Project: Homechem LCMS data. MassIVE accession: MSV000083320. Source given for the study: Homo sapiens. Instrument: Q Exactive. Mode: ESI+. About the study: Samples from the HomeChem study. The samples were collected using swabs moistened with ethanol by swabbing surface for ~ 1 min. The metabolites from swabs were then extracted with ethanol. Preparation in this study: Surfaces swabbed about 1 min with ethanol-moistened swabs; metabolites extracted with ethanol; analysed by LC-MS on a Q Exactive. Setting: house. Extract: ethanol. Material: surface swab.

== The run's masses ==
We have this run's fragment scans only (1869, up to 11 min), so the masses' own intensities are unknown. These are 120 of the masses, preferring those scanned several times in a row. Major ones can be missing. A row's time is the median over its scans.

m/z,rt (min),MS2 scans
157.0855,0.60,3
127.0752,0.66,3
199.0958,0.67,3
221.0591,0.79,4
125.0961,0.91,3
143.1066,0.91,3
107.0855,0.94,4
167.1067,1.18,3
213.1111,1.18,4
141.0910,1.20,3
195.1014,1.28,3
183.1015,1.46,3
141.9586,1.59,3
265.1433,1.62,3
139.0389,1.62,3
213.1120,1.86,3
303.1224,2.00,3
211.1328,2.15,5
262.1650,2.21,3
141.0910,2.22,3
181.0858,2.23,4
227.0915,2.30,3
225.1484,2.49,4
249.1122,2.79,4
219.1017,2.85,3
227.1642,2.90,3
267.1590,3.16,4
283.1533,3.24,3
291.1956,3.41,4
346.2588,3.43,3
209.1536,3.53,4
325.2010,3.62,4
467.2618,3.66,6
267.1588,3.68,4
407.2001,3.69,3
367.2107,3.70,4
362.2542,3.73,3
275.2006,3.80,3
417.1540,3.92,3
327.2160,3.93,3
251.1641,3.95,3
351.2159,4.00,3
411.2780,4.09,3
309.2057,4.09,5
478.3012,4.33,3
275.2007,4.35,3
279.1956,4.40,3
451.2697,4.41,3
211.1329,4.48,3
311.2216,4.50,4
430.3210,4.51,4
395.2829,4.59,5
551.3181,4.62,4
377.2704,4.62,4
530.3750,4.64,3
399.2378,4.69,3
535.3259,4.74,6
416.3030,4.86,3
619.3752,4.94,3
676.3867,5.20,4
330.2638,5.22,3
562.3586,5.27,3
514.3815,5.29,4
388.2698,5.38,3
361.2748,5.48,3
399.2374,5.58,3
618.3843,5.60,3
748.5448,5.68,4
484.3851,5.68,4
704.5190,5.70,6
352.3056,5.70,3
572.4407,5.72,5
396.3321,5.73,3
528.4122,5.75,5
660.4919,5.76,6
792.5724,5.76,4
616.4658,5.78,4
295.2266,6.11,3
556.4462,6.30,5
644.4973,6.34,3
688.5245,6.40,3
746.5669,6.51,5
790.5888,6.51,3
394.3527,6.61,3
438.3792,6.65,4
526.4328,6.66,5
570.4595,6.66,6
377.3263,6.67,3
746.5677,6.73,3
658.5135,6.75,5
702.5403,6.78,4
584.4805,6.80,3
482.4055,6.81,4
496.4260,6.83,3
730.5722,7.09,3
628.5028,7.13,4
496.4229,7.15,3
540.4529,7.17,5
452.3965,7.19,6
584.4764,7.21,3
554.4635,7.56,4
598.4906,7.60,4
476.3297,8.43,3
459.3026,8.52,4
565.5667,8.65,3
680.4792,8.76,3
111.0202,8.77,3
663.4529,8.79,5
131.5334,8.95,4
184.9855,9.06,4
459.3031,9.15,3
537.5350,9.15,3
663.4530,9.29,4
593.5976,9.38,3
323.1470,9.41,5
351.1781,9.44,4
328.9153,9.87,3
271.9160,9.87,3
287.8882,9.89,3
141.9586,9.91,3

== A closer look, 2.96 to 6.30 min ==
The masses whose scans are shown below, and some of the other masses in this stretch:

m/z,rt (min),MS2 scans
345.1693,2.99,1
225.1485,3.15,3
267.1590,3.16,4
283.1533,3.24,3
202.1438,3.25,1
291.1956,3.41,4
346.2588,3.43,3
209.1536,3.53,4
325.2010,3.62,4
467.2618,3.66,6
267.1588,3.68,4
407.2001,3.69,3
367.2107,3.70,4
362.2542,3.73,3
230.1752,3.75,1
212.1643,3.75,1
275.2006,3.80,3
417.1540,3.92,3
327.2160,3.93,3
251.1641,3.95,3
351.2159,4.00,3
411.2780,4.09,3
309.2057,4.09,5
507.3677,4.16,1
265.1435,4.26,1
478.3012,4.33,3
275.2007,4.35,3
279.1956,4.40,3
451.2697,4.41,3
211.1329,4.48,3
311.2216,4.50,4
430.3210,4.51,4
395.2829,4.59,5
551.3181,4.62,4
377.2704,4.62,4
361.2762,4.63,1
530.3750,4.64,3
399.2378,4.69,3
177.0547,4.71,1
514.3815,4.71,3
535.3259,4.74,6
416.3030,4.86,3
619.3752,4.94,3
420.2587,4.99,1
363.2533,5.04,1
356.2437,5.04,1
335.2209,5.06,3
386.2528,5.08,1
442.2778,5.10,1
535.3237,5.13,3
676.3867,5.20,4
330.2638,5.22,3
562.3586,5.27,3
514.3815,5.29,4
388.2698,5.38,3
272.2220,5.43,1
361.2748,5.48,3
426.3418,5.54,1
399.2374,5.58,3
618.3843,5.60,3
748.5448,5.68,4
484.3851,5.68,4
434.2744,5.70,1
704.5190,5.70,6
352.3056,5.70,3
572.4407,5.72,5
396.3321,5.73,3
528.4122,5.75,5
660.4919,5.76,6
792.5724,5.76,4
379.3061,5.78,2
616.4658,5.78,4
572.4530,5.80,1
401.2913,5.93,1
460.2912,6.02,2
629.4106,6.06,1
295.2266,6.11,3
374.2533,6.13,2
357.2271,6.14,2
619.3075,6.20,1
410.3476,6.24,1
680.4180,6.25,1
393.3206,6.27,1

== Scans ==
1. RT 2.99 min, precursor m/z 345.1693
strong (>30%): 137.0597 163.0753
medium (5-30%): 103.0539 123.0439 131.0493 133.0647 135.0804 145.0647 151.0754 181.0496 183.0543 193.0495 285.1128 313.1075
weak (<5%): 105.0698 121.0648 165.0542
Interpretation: Composition C20H25O5+; not identified further.
Peak formulas, by exact mass:
- m/z 285.1128 C17H17O4+ loss of C3H8O
- m/z 193.0495 C10H9O4+
- m/z 181.0496 C9H9O4+
- m/z 165.0542 C9H9O3+
- m/z 163.0753 C10H11O2+
- m/z 151.0754 C9H11O2+
- m/z 145.0647 C10H9O+
- m/z 137.0597 C8H9O2+
- m/z 135.0804 C9H11O+
- m/z 133.0647 C9H9O+
- m/z 131.0493 C9H7O+
- m/z 123.0439 C7H7O2+
- m/z 121.0648 C8H9O+
- m/z 105.0698 C8H9+
- m/z 103.0539 C8H7+

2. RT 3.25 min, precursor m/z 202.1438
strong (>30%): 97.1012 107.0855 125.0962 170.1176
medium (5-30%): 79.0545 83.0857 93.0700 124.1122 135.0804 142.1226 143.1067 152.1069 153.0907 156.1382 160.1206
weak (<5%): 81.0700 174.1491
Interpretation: Ion C10H20NO3+, likely [M+H]+ of C10H19NO3; structure open.
Peak formulas, by exact mass:
- m/z 174.1491 C9H20NO2+ loss of CO
- m/z 170.1176 C9H16NO2+ loss of CH4O
- m/z 156.1382 C9H18NO+ loss of CH2O2
- m/z 153.0907 C9H13O2+
- m/z 152.1069 C9H14NO+
- m/z 143.1067 C8H15O2+ loss of C2H5NO
- m/z 142.1226 C8H16NO+ loss of C2H4O2
- m/z 135.0804 C9H11O+
- m/z 125.0962 C8H13O+ loss of C2H7NO2
- m/z 124.1122 C8H14N+ loss of C2H6O3
- m/z 107.0855 C8H11+
- m/z 97.1012 C7H13+
- m/z 93.0700 C7H9+
- m/z 83.0857 C6H11+
- m/z 81.0700 C6H9+
- m/z 79.0545 C6H7+
Possible structures for C10H19NO3 [M+H]+ (probability):
- 0.42 methyl 9-amino-9-oxononanoate, COC(=O)CCCCCCCC(N)=O
- 0.03 10-amino-10-oxodecanoic acid, NC(=O)CCCCCCCCC(=O)O
- 0.03 8-amino-3,6-dimethyl-8-oxooctanoic acid, CC(CCC(C)CC(=O)O)CC(N)=O
- 0.52 something else

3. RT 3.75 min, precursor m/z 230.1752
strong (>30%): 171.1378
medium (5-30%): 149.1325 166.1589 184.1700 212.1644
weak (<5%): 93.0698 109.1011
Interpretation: Ion C12H24NO3+, likely [M+H]+ of C12H23NO3; structure open.
Peak formulas, by exact mass:
- m/z 212.1644 C12H22NO2+ loss of H2O
- m/z 184.1700 C11H22NO+ loss of CH2O2
- m/z 171.1378 C10H19O2+ loss of C2H5NO
- m/z 166.1589 C11H20N+ loss of CH2O2 + H2O
- m/z 149.1325 C11H17+
- m/z 109.1011 C8H13+
- m/z 93.0698 C7H9+

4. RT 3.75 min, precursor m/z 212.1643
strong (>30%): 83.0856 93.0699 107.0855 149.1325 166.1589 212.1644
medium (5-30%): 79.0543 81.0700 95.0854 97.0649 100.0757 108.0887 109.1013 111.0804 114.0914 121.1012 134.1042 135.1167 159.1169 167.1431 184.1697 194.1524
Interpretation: Elutes with scan 3, and the two masses fit one molecule, C12H23NO3, as [M+H]+ there and [M+H-H2O]+ here. So this ion is probably C12H22NO2+.
Peak formulas, by exact mass:
- m/z 212.1644 precursor
- m/z 184.1697 C11H22NO+ loss of CO
- m/z 167.1431 C11H19O+ loss of CH3NO
- m/z 166.1589 C11H20N+ loss of CH2O2
- m/z 159.1169 C12H15+ loss of 2 H2O + NH3
- m/z 149.1325 C11H17+ loss of CH5NO2
- m/z 135.1167 C10H15+ loss of C2H7NO2
- m/z 121.1012 C9H13+ loss of C3H9NO2
- m/z 114.0914 C6H12NO+ loss of C6H10O
- m/z 111.0804 C7H11O+
- m/z 109.1013 C8H13+
- m/z 107.0855 C8H11+
- m/z 100.0757 C5H10NO+
- m/z 97.0649 C6H9O+
- m/z 95.0854 C7H11+
- m/z 93.0699 C7H9+
- m/z 83.0856 C6H11+
- m/z 81.0700 C6H9+
- m/z 79.0543 C6H7+

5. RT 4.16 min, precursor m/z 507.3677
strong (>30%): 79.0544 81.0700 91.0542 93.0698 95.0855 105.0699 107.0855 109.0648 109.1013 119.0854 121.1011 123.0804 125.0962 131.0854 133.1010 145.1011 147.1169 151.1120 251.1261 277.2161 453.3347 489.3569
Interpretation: Composition C30H51O6+; not identified further.
Peak formulas, by exact mass:
- m/z 489.3569 C30H49O5+ loss of H2O
- m/z 453.3347 C30H45O3+ loss of 3 H2O
- m/z 277.2161 C18H29O2+
- m/z 151.1120 C10H15O+
- m/z 147.1169 C11H15+
- m/z 145.1011 C11H13+
- m/z 133.1010 C10H13+
- m/z 131.0854 C10H11+
- m/z 125.0962 C8H13O+
- m/z 123.0804 C8H11O+
- m/z 121.1011 C9H13+
- m/z 119.0854 C9H11+
- m/z 109.1013 C8H13+
- m/z 109.0648 C7H9O+
- m/z 107.0855 C8H11+
- m/z 105.0699 C8H9+
- m/z 95.0855 C7H11+
- m/z 93.0698 C7H9+
- m/z 91.0542 C7H7+
- m/z 81.0700 C6H9+
- m/z 79.0544 C6H7+

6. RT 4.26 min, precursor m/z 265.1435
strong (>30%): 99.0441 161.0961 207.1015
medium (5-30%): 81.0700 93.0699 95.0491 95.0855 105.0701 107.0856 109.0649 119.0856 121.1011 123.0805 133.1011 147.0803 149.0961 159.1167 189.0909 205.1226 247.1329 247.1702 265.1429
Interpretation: Level 3: related to the [M+H-2H2O]+ ion of Dihydroartemisinin, CC1CCC2C(C)C(O)OC3OC4(C)CCC1C32OO4, with +O (+15.9949 Da). That gives C15H21O4+. Treat the relationship as a lead only.
Peak formulas, by exact mass:
- m/z 265.1429 precursor
- m/z 247.1329 C15H19O3+ loss of H2O
- m/z 207.1015 C12H15O3+ loss of C3H6O
- m/z 205.1226 C13H17O2+ loss of C2H4O2
- m/z 189.0909 C12H13O2+ loss of C3H8O2
- m/z 161.0961 C11H13O+
- m/z 149.0961 C10H13O+
- m/z 147.0803 C10H11O+
- m/z 133.1011 C10H13+
- m/z 123.0805 C8H11O+
- m/z 121.1011 C9H13+
- m/z 119.0856 C9H11+
- m/z 109.0649 C7H9O+
- m/z 107.0856 C8H11+
- m/z 105.0701 C8H9+
- m/z 99.0441 C5H7O2+
- m/z 95.0855 C7H11+
- m/z 95.0491 C6H7O+
- m/z 93.0699 C7H9+
- m/z 81.0700 C6H9+

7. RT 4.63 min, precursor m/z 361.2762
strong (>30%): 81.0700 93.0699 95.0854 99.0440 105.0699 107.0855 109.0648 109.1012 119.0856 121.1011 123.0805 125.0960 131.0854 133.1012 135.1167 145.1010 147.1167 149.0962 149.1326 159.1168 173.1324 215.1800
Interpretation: Best ion formula, uncertain: C23H37O3+.
Peak formulas, by exact mass:
- m/z 215.1800 C16H23+
- m/z 173.1324 C13H17+
- m/z 159.1168 C12H15+
- m/z 149.1326 C11H17+
- m/z 149.0962 C10H13O+
- m/z 147.1167 C11H15+
- m/z 145.1010 C11H13+
- m/z 135.1167 C10H15+
- m/z 133.1012 C10H13+
- m/z 131.0854 C10H11+
- m/z 125.0960 C8H13O+
- m/z 123.0805 C8H11O+
- m/z 121.1011 C9H13+
- m/z 119.0856 C9H11+
- m/z 109.1012 C8H13+
- m/z 109.0648 C7H9O+
- m/z 107.0855 C8H11+
- m/z 105.0699 C8H9+
- m/z 99.0440 C5H7O2+
- m/z 95.0854 C7H11+
- m/z 93.0699 C7H9+
- m/z 81.0700 C6H9+

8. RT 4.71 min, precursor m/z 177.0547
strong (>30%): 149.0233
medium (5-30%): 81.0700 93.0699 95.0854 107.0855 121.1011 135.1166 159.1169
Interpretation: Composition C10H9O3+; not identified further.
Peak formulas, by exact mass:
- m/z 149.0233 C8H5O3+ loss of C2H4
- m/z 93.0699 C7H9+ loss of C3O3
Possible structures for C10H10O4 [M+H-H2O]+ (probability):
- 0.19 Monoethyl phthalate, CCOC(=O)c1ccccc1C(=O)O
- 0.81 something else

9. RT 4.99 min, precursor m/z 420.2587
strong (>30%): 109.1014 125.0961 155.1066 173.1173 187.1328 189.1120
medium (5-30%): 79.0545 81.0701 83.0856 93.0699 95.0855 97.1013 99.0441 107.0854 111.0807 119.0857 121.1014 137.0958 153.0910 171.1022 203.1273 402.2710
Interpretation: Ion C20H38NO8+, likely [M+NH4]+ of C20H34O8; structure open.
Peak formulas, by exact mass:
- m/z 203.1273 C10H19O4+
- m/z 189.1120 C9H17O4+
- m/z 187.1328 C10H19O3+
- m/z 173.1173 C9H17O3+
- m/z 171.1022 C9H15O3+
- m/z 155.1066 C9H15O2+
- m/z 153.0910 C9H13O2+
- m/z 137.0958 C9H13O+
- m/z 125.0961 C8H13O+
- m/z 121.1014 C9H13+
- m/z 119.0857 C9H11+
- m/z 111.0807 C7H11O+
- m/z 109.1014 C8H13+
- m/z 107.0854 C8H11+
- m/z 99.0441 C5H7O2+
- m/z 97.1013 C7H13+
- m/z 95.0855 C7H11+
- m/z 93.0699 C7H9+
- m/z 83.0856 C6H11+
- m/z 81.0701 C6H9+
- m/z 79.0545 C6H7+

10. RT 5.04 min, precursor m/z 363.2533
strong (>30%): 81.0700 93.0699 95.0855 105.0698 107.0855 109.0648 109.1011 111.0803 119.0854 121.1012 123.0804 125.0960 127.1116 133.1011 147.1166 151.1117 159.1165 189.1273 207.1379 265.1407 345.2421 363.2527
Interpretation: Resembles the [M+H]+ spectrum of a known compound (CC1=C(CCC(C)CC(=O)O)C2(C)CCCC(C)(C)C2C(=O)C1, m/z 321.2424); the precursor differs by +C2H2O. Likely C22H34O4, observed as [M+H]+. The formula is firmer than the structure.
Peak formulas, by exact mass:
- m/z 363.2527 precursor
- m/z 345.2421 C22H33O3+ loss of H2O
- m/z 207.1379 C13H19O2+
- m/z 189.1273 C13H17O+
- m/z 159.1165 C12H15+
- m/z 151.1117 C10H15O+
- m/z 147.1166 C11H15+
- m/z 133.1011 C10H13+
- m/z 125.0960 C8H13O+
- m/z 123.0804 C8H11O+
- m/z 121.1012 C9H13+
- m/z 119.0854 C9H11+
- m/z 109.1011 C8H13+
- m/z 109.0648 C7H9O+
- m/z 107.0855 C8H11+
- m/z 105.0698 C8H9+
- m/z 95.0855 C7H11+
- m/z 93.0699 C7H9+
- m/z 81.0700 C6H9+

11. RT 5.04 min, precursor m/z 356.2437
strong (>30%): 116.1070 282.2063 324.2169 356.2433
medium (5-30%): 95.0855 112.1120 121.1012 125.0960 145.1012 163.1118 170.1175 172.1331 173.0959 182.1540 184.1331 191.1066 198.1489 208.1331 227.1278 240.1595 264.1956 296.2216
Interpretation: Ion C19H34NO5+, likely [M+H]+ of C19H33NO5; structure open.
Peak formulas, by exact mass:
- m/z 356.2433 precursor
- m/z 324.2169 C18H30NO4+ loss of CH4O
- m/z 296.2216 C17H30NO3+ loss of C2H4O2
- m/z 282.2063 C16H28NO3+ loss of C3H6O2
- m/z 264.1956 C16H26NO2+ loss of C3H8O3
- m/z 240.1595 C13H22NO3+
- m/z 227.1278 C12H19O4+
- m/z 208.1331 C12H18NO2+
- m/z 198.1489 C11H20NO2+
- m/z 191.1066 C12H15O2+
- m/z 184.1331 C10H18NO2+
- m/z 182.1540 C11H20NO+
- m/z 173.0959 C12H13O+
- m/z 172.1331 C9H18NO2+
- m/z 170.1175 C9H16NO2+
- m/z 163.1118 C11H15O+
- m/z 145.1012 C11H13+
- m/z 125.0960 C8H13O+
- m/z 121.1012 C9H13+
- m/z 116.1070 C6H14NO+
- m/z 112.1120 C7H14N+
- m/z 95.0855 C7H11+

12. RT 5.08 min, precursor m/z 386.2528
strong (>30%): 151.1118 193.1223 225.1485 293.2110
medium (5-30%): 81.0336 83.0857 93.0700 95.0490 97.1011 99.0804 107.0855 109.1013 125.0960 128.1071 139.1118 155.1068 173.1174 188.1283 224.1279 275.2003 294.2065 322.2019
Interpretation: Best ion formula, uncertain: C20H36NO6+.
Peak formulas, by exact mass:
- m/z 322.2019 C18H28NO4+
- m/z 294.2065 C17H28NO3+ loss of C3H8O3
- m/z 293.2110 C18H29O3+ loss of C2H7NO3
- m/z 275.2003 C18H27O2+
- m/z 225.1485 C13H21O3+
- m/z 224.1279 C12H18NO3+
- m/z 193.1223 C12H17O2+
- m/z 188.1283 C9H18NO3+
- m/z 173.1174 C9H17O3+
- m/z 155.1068 C9H15O2+
- m/z 151.1118 C10H15O+
- m/z 139.1118 C9H15O+
- m/z 128.1071 C7H14NO+
- m/z 125.0960 C8H13O+
- m/z 109.1013 C8H13+
- m/z 107.0855 C8H11+
- m/z 99.0804 C6H11O+
- m/z 97.1011 C7H13+
- m/z 95.0490 C6H7O+
- m/z 93.0700 C7H9+
- m/z 83.0857 C6H11+
- m/z 81.0336 C5H5O+

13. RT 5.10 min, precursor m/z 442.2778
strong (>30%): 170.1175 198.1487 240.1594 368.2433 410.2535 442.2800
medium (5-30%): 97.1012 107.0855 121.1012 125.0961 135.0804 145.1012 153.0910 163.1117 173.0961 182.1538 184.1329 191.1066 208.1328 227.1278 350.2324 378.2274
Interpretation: Low-mass fragments fit 170.1175 C9H16NO2+, 163.1117 C11H15O+, 145.1012 C11H13+, 135.0804 C9H11O+, 125.0961 C8H13O+, 121.1012 C9H13+, 107.0855 C8H11+, 97.1012 C7H13+. No formula scored well. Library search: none.

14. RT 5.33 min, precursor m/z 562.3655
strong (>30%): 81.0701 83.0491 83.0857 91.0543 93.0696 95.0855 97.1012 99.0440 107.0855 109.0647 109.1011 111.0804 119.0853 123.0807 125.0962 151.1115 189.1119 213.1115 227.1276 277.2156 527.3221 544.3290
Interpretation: Low-mass fragments fit 151.1115 C10H15O+, 125.0962 C8H13O+, 123.0807 C8H11O+, 119.0853 C9H11+, 111.0804 C7H11O+, 109.1011 C8H13+, 109.0647 C7H9O+, 107.0855 C8H11+, 99.0440 C5H7O2+, 97.1012 C7H13+, 95.0855 C7H11+, 93.0696 C7H9+, 91.0543 C7H7+, 83.0857 C6H11+, 83.0491 C5H7O+, 81.0701 C6H9+. Commonly read as 91.0543 (benzyl or tropylium), though other structures fit. Candidate ion formulas, none certain: C32H53NO5P+, score 0.29. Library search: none.

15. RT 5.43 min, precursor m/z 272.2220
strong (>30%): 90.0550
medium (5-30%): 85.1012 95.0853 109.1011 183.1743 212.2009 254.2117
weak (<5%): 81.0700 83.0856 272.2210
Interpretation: Likely 2-(dodecanoylamino)propanoic acid, CCCCCCCCCCCC(=O)NC(C)C(=O)O or a close isomer (C15H29NO3, [M+H]+). Class: Carboxylic acids and derivatives.
Peak formulas, by exact mass:
- m/z 272.2210 precursor
- m/z 254.2117 C15H28NO2+ loss of H2O
- m/z 212.2009 C13H26NO+ loss of C2H4O2
- m/z 183.1743 C12H23O+ loss of C3H7NO2
- m/z 109.1011 C8H13+
- m/z 95.0853 C7H11+
- m/z 90.0550 C3H8NO2+
- m/z 85.1012 C6H13+
- m/z 83.0856 C6H11+
- m/z 81.0700 C6H9+
Possible structures for C15H29NO3 [M+H]+ (probability):
- 0.40 2-(dodecanoylamino)propanoic acid, CCCCCCCCCCCC(=O)NC(C)C(=O)O
- 0.17 N-Dodecanoyl-N-methylglycine, CCCCCCCCCCCC(=O)N(C)CC(=O)O
- 0.43 something else

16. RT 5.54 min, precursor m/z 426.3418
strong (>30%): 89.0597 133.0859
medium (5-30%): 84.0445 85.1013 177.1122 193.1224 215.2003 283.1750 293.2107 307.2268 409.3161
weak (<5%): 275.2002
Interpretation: Ion C21H48NO7+, likely [M+NH4]+ of C21H44O7; structure open.
Peak formulas, by exact mass:
- m/z 409.3161 C21H45O7+ loss of NH3
- m/z 283.1750 C12H27O7+
- m/z 215.2003 C13H27O2+
- m/z 193.1224 C12H17O2+
- m/z 177.1122 C8H17O4+
- m/z 133.0859 C6H13O3+
- m/z 89.0597 C4H9O2+
- m/z 85.1013 C6H13+
Possible structures for C21H44O7 [M+NH4]+ (probability):
- 0.49 CCCCCCCCCOCCOCCOCCOCCOCCOCCO
- 0.51 something else

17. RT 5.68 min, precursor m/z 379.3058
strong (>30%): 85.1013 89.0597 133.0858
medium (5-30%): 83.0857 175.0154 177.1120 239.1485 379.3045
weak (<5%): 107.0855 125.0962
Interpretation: Composition C20H43O6+; not identified further.
Peak formulas, by exact mass:
- m/z 379.3045 precursor
- m/z 239.1485 C10H23O6+
- m/z 177.1120 C8H17O4+
- m/z 133.0858 C6H13O3+
- m/z 125.0962 C8H13O+
- m/z 107.0855 C8H11+
- m/z 89.0597 C4H9O2+
- m/z 85.1013 C6H13+
- m/z 83.0857 C6H11+

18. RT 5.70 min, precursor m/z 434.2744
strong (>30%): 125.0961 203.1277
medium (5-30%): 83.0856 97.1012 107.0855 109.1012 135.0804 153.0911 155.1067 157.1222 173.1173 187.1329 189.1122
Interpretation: Best ion formula, uncertain: C21H40NO8+.
Peak formulas, by exact mass:
- m/z 203.1277 C10H19O4+
- m/z 189.1122 C9H17O4+
- m/z 187.1329 C10H19O3+
- m/z 173.1173 C9H17O3+
- m/z 157.1222 C9H17O2+
- m/z 155.1067 C9H15O2+
- m/z 153.0911 C9H13O2+
- m/z 135.0804 C9H11O+
- m/z 125.0961 C8H13O+
- m/z 109.1012 C8H13+
- m/z 107.0855 C8H11+
- m/z 97.1012 C7H13+
- m/z 83.0856 C6H11+

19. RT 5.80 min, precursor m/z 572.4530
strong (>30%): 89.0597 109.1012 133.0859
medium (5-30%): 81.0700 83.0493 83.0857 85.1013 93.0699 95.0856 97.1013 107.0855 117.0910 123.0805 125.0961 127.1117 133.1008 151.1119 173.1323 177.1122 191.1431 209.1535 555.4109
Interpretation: Candidate ion formulas, none certain: C32H62NO7+, score 0.77. Assuming C32H62NO7+: fragments: 209.1535 C13H21O2+, 191.1431 C13H19O+, 173.1323 C13H17+, 151.1119 C10H15O+, 133.1008 C10H13+, 127.1117 C8H15O+, 125.0961 C8H13O+, 123.0805 C8H11O+, 117.0910 C6H13O2+, 109.1012 C8H13+, 107.0855 C8H11+, 97.1013 C7H13+, 95.0856 C7H11+, 93.0699 C7H9+, 85.1013 C6H13+, 83.0857 C6H11+, 83.0493 C5H7O+, 81.0700 C6H9+. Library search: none.

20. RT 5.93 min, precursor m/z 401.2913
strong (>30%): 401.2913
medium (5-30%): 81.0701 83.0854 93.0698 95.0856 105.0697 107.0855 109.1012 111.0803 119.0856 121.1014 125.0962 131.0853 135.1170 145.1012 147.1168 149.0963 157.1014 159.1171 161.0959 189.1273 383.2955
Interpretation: Level 4: C22H40O6 | [M+H]+.
Peak formulas, by exact mass:
- m/z 401.2913 precursor
- m/z 189.1273 C13H17O+
- m/z 161.0959 C11H13O+
- m/z 159.1171 C12H15+
- m/z 157.1014 C12H13+
- m/z 149.0963 C10H13O+
- m/z 147.1168 C11H15+
- m/z 145.1012 C11H13+
- m/z 135.1170 C10H15+
- m/z 131.0853 C10H11+
- m/z 125.0962 C8H13O+
- m/z 121.1014 C9H13+
- m/z 119.0856 C9H11+
- m/z 111.0803 C7H11O+
- m/z 109.1012 C8H13+
- m/z 107.0855 C8H11+
- m/z 105.0697 C8H9+
- m/z 95.0856 C7H11+
- m/z 93.0698 C7H9+
- m/z 83.0854 C6H11+
- m/z 81.0701 C6H9+

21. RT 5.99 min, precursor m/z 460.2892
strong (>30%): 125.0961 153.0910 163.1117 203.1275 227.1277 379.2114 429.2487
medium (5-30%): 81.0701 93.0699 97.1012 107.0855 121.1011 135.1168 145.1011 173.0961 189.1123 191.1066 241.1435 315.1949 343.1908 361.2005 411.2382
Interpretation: Ion C23H42NO8+, likely [M+NH4]+ of C23H38O8; structure open.
Peak formulas, by exact mass:
- m/z 429.2487 C22H37O8+ loss of CH5N
- m/z 411.2382 C22H35O7+
- m/z 379.2114 C21H31O6+
- m/z 361.2005 C21H29O5+
- m/z 343.1908 C21H27O4+
- m/z 315.1949 C20H27O3+
- m/z 241.1435 C13H21O4+
- m/z 227.1277 C12H19O4+
- m/z 203.1275 C10H19O4+
- m/z 191.1066 C12H15O2+
- m/z 189.1123 C9H17O4+
- m/z 173.0961 C12H13O+
- m/z 163.1117 C11H15O+
- m/z 153.0910 C9H13O2+
- m/z 145.1011 C11H13+
- m/z 135.1168 C10H15+
- m/z 125.0961 C8H13O+
- m/z 121.1011 C9H13+
- m/z 107.0855 C8H11+
- m/z 97.1012 C7H13+
- m/z 93.0699 C7H9+
- m/z 81.0701 C6H9+

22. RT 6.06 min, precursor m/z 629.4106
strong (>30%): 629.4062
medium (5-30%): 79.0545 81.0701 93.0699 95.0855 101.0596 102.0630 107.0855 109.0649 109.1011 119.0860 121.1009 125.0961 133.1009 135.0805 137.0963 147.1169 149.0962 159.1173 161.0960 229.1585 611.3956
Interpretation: Candidate ion formulas, none certain: C30H61O13+, score 0.61. Top candidate: [M+H]+ of C30H60O13. Assuming C30H61O13+: peaks explained: 229.1585 C16H21O+, 161.0960 C11H13O+, 159.1173 C12H15+, 149.0962 C10H13O+, 147.1169 C11H15+, 137.0963 C9H13O+, 135.0805 C9H11O+, 133.1009 C10H13+, 125.0961 C8H13O+, 121.1009 C9H13+, 119.0860 C9H11+, 109.1011 C8H13+, 109.0649 C7H9O+, 107.0855 C8H11+, 101.0596 C5H9O2+, 95.0855 C7H11+, 93.0699 C7H9+, 81.0701 C6H9+, 79.0545 C6H7+. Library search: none.

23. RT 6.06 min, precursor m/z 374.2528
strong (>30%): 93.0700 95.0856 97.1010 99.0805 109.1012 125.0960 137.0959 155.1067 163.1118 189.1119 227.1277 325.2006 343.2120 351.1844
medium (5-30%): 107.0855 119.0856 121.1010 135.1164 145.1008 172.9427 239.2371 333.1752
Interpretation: Ion C19H36NO6+, likely [M+NH4]+ of C19H32O6; structure open.
Peak formulas, by exact mass:
- m/z 343.2120 C18H31O6+ loss of CH5N
- m/z 325.2006 C18H29O5+
- m/z 239.2371 C16H31O+
- m/z 227.1277 C12H19O4+
- m/z 189.1119 C9H17O4+
- m/z 163.1118 C11H15O+
- m/z 155.1067 C9H15O2+
- m/z 145.1008 C11H13+
- m/z 137.0959 C9H13O+
- m/z 135.1164 C10H15+
- m/z 125.0960 C8H13O+
- m/z 121.1010 C9H13+
- m/z 119.0856 C9H11+
- m/z 109.1012 C8H13+
- m/z 107.0855 C8H11+
- m/z 99.0805 C6H11O+
- m/z 97.1010 C7H13+
- m/z 95.0856 C7H11+
- m/z 93.0700 C7H9+

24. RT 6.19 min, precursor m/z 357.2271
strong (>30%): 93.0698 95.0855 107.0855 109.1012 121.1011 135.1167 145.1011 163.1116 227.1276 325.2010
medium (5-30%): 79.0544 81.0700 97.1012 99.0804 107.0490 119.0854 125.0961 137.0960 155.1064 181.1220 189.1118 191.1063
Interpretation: Comes out with scan 23, and together they fit one molecule, C19H32O6, as [M+NH4]+ there and [M+H]+ here. That would make the ion C19H33O6+.
Peak formulas, by exact mass:
- m/z 325.2010 C18H29O5+ loss of CH4O
- m/z 227.1276 C12H19O4+
- m/z 191.1063 C12H15O2+
- m/z 189.1118 C9H17O4+
- m/z 181.1220 C11H17O2+
- m/z 163.1116 C11H15O+
- m/z 155.1064 C9H15O2+
- m/z 145.1011 C11H13+
- m/z 137.0960 C9H13O+
- m/z 135.1167 C10H15+
- m/z 125.0961 C8H13O+
- m/z 121.1011 C9H13+
- m/z 119.0854 C9H11+
- m/z 109.1012 C8H13+
- m/z 107.0855 C8H11+
- m/z 107.0490 C7H7O+
- m/z 99.0804 C6H11O+
- m/z 97.1012 C7H13+
- m/z 95.0855 C7H11+
- m/z 93.0698 C7H9+
- m/z 81.0700 C6H9+
- m/z 79.0544 C6H7+

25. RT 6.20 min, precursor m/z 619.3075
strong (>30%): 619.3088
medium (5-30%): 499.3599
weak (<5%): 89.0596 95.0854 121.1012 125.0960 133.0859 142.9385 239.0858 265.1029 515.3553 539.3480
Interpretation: Low-mass fragments fit 125.0960 C8H13O+, 95.0854 C7H11+, 89.0596 C4H9O2+. No formula scored well. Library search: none.

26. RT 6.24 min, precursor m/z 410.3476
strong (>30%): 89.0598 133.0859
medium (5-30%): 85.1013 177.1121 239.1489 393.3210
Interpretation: Tentatively 2-[2-[2-[2-(2-undecoxyethoxy)ethoxy]ethoxy]ethoxy]ethanol, CCCCCCCCCCCOCCOCCOCCOCCOCCO or a related isomer (C21H44O6, [M+NH4]+).
Peak formulas, by exact mass:
- m/z 393.3210 C21H45O6+ loss of NH3
- m/z 239.1489 C10H23O6+
- m/z 85.1013 C6H13+

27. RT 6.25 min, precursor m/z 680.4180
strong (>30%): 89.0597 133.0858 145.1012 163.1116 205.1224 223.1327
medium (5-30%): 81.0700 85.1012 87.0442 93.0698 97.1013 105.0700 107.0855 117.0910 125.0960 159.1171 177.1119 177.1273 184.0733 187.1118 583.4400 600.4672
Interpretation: Low-mass fragments fit 163.1116 C11H15O+, 159.1171 C12H15+, 145.1012 C11H13+, 133.0858 C6H13O3+, 125.0960 C8H13O+, 117.0910 C6H13O2+, 107.0855 C8H11+, 105.0700 C8H9+, 97.1013 C7H13+, 93.0698 C7H9+, 89.0597 C4H9O2+, 87.0442 C4H7O2+, 85.1012 C6H13+, 81.0700 C6H9+. Commonly read as 133.0858 (polyethylene glycol unit), 89.0597 (polyethylene glycol unit), though other structures fit. Candidate ion formulas, none certain: C37H62NO8S+, score 0.22. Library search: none.

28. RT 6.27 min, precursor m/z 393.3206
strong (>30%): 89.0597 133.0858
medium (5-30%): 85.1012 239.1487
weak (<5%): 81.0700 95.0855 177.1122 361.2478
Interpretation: Elutes with scan 26, and together they fit one molecule, C21H44O6, as [M+NH4]+ there and [M+H]+ here. That would make the ion C21H45O6+.
Peak formulas, by exact mass:
- m/z 239.1487 C10H23O6+
- m/z 95.0855 C7H11+
- m/z 85.1012 C6H13+
- m/z 81.0700 C6H9+

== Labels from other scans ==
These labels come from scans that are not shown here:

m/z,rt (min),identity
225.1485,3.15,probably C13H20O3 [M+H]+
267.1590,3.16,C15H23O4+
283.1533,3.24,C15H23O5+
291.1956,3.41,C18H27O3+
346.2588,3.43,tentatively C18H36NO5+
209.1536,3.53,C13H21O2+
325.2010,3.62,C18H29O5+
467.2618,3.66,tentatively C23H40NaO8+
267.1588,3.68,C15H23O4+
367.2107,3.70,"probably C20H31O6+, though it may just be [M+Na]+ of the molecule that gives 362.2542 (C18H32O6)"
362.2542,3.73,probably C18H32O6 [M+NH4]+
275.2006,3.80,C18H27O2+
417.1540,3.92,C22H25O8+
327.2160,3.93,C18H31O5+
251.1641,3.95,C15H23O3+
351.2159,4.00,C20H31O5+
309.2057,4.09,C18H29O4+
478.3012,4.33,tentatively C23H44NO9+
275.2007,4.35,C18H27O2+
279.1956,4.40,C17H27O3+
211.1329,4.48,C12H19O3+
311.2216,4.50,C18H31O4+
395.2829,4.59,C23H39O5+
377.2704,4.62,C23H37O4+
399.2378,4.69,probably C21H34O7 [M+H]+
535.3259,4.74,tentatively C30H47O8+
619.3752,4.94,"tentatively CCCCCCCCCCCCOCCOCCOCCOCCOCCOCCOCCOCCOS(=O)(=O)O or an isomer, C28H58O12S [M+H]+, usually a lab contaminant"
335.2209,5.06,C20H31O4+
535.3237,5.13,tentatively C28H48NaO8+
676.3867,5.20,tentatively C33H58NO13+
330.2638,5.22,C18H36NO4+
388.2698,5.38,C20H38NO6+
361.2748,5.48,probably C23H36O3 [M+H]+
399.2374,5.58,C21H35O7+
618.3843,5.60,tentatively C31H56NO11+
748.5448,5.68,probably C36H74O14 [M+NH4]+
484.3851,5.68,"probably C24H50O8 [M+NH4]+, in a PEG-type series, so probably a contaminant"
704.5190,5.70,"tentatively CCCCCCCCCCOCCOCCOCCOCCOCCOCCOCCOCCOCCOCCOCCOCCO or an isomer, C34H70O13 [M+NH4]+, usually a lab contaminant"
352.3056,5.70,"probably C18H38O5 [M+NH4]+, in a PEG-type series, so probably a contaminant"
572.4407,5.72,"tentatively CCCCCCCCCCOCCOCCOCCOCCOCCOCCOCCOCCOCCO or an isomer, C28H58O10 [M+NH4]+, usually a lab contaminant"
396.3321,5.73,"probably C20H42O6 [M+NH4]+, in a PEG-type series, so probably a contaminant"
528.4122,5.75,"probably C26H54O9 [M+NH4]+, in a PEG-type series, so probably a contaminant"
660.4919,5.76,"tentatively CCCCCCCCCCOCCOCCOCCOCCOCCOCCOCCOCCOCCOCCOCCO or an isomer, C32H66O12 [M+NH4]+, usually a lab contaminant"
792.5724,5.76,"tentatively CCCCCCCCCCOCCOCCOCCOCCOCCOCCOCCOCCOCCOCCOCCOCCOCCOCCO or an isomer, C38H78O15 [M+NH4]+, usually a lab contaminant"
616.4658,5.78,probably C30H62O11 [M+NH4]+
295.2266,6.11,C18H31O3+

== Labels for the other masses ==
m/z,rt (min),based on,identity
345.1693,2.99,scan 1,C20H25O5+
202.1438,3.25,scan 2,probably C10H19NO3 [M+H]+
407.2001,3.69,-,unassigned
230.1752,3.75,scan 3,probably C12H23NO3 [M+H]+
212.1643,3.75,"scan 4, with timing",probably [M+H-H2O]+ of the molecule that gives 230.1752 (C12H23NO3)
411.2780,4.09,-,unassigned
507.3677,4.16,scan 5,C30H51O6+
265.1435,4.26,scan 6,C15H21O4+
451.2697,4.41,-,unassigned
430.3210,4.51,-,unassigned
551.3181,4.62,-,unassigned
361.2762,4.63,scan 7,tentatively C23H37O3+
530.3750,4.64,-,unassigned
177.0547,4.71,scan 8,C10H9O3+
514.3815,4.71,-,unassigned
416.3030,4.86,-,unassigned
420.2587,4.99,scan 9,probably C20H34O8 [M+NH4]+
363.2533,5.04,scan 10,probably C22H34O4 [M+H]+
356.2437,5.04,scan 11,probably C19H33NO5 [M+H]+
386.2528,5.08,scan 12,tentatively C20H36NO6+
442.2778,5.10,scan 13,unassigned
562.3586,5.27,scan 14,unassigned
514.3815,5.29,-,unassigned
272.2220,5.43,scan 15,"likely 2-(dodecanoylamino)propanoic acid or an isomer, C15H29NO3 [M+H]+"
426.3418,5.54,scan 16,"probably C21H44O7 [M+NH4]+, in a PEG-type series, so probably a contaminant"
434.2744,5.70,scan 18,tentatively C21H40NO8+
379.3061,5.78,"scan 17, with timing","probably [M+H]+ of the molecule that gives 396.3321 (C20H42O6), in a PEG-type series, so probably a contaminant"
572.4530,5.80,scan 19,unassigned
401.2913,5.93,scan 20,probably C22H40O6 [M+H]+
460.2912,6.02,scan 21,probably C23H38O8 [M+NH4]+
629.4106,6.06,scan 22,unassigned
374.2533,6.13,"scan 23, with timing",probably [M+NH4]+ of the molecule that gives 357.2271 (C19H32O6)
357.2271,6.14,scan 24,probably C19H32O6 [M+H]+
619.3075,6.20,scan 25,unassigned
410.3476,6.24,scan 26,"tentatively 2-[2-[2-[2-(2-undecoxyethoxy)ethoxy]ethoxy]ethoxy]ethanol or an isomer, C21H44O6 [M+NH4]+, usually a lab contaminant"
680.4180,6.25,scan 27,unassigned
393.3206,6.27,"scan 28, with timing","probably [M+H]+ of the molecule that gives 410.3476 (C21H44O6), usually a lab contaminant"

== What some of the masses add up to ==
- At 3.75 min, 2 masses probably come from one molecule, C12H23NO3: 230.1752 [M+H]+ and 212.1643 [M+H-H2O]+.
- At 5.73 min, 2 masses probably come from one molecule, C20H42O6, in a PEG-type series, so probably a contaminant: 396.3321 [M+NH4]+ and 379.3061 [M+H]+.
- At 6.14 min, 2 masses probably come from one molecule, C19H32O6: 357.2271 [M+H]+ and 374.2533 [M+NH4]+.
- At 6.24 min, 2 masses probably come from one molecule, tentatively 2-[2-[2-[2-(2-undecoxyethoxy)ethoxy]ethoxy]ethoxy]ethanol or an isomer (C21H44O6), usually a lab contaminant: 410.3476 [M+NH4]+ and 393.3206 [M+H]+.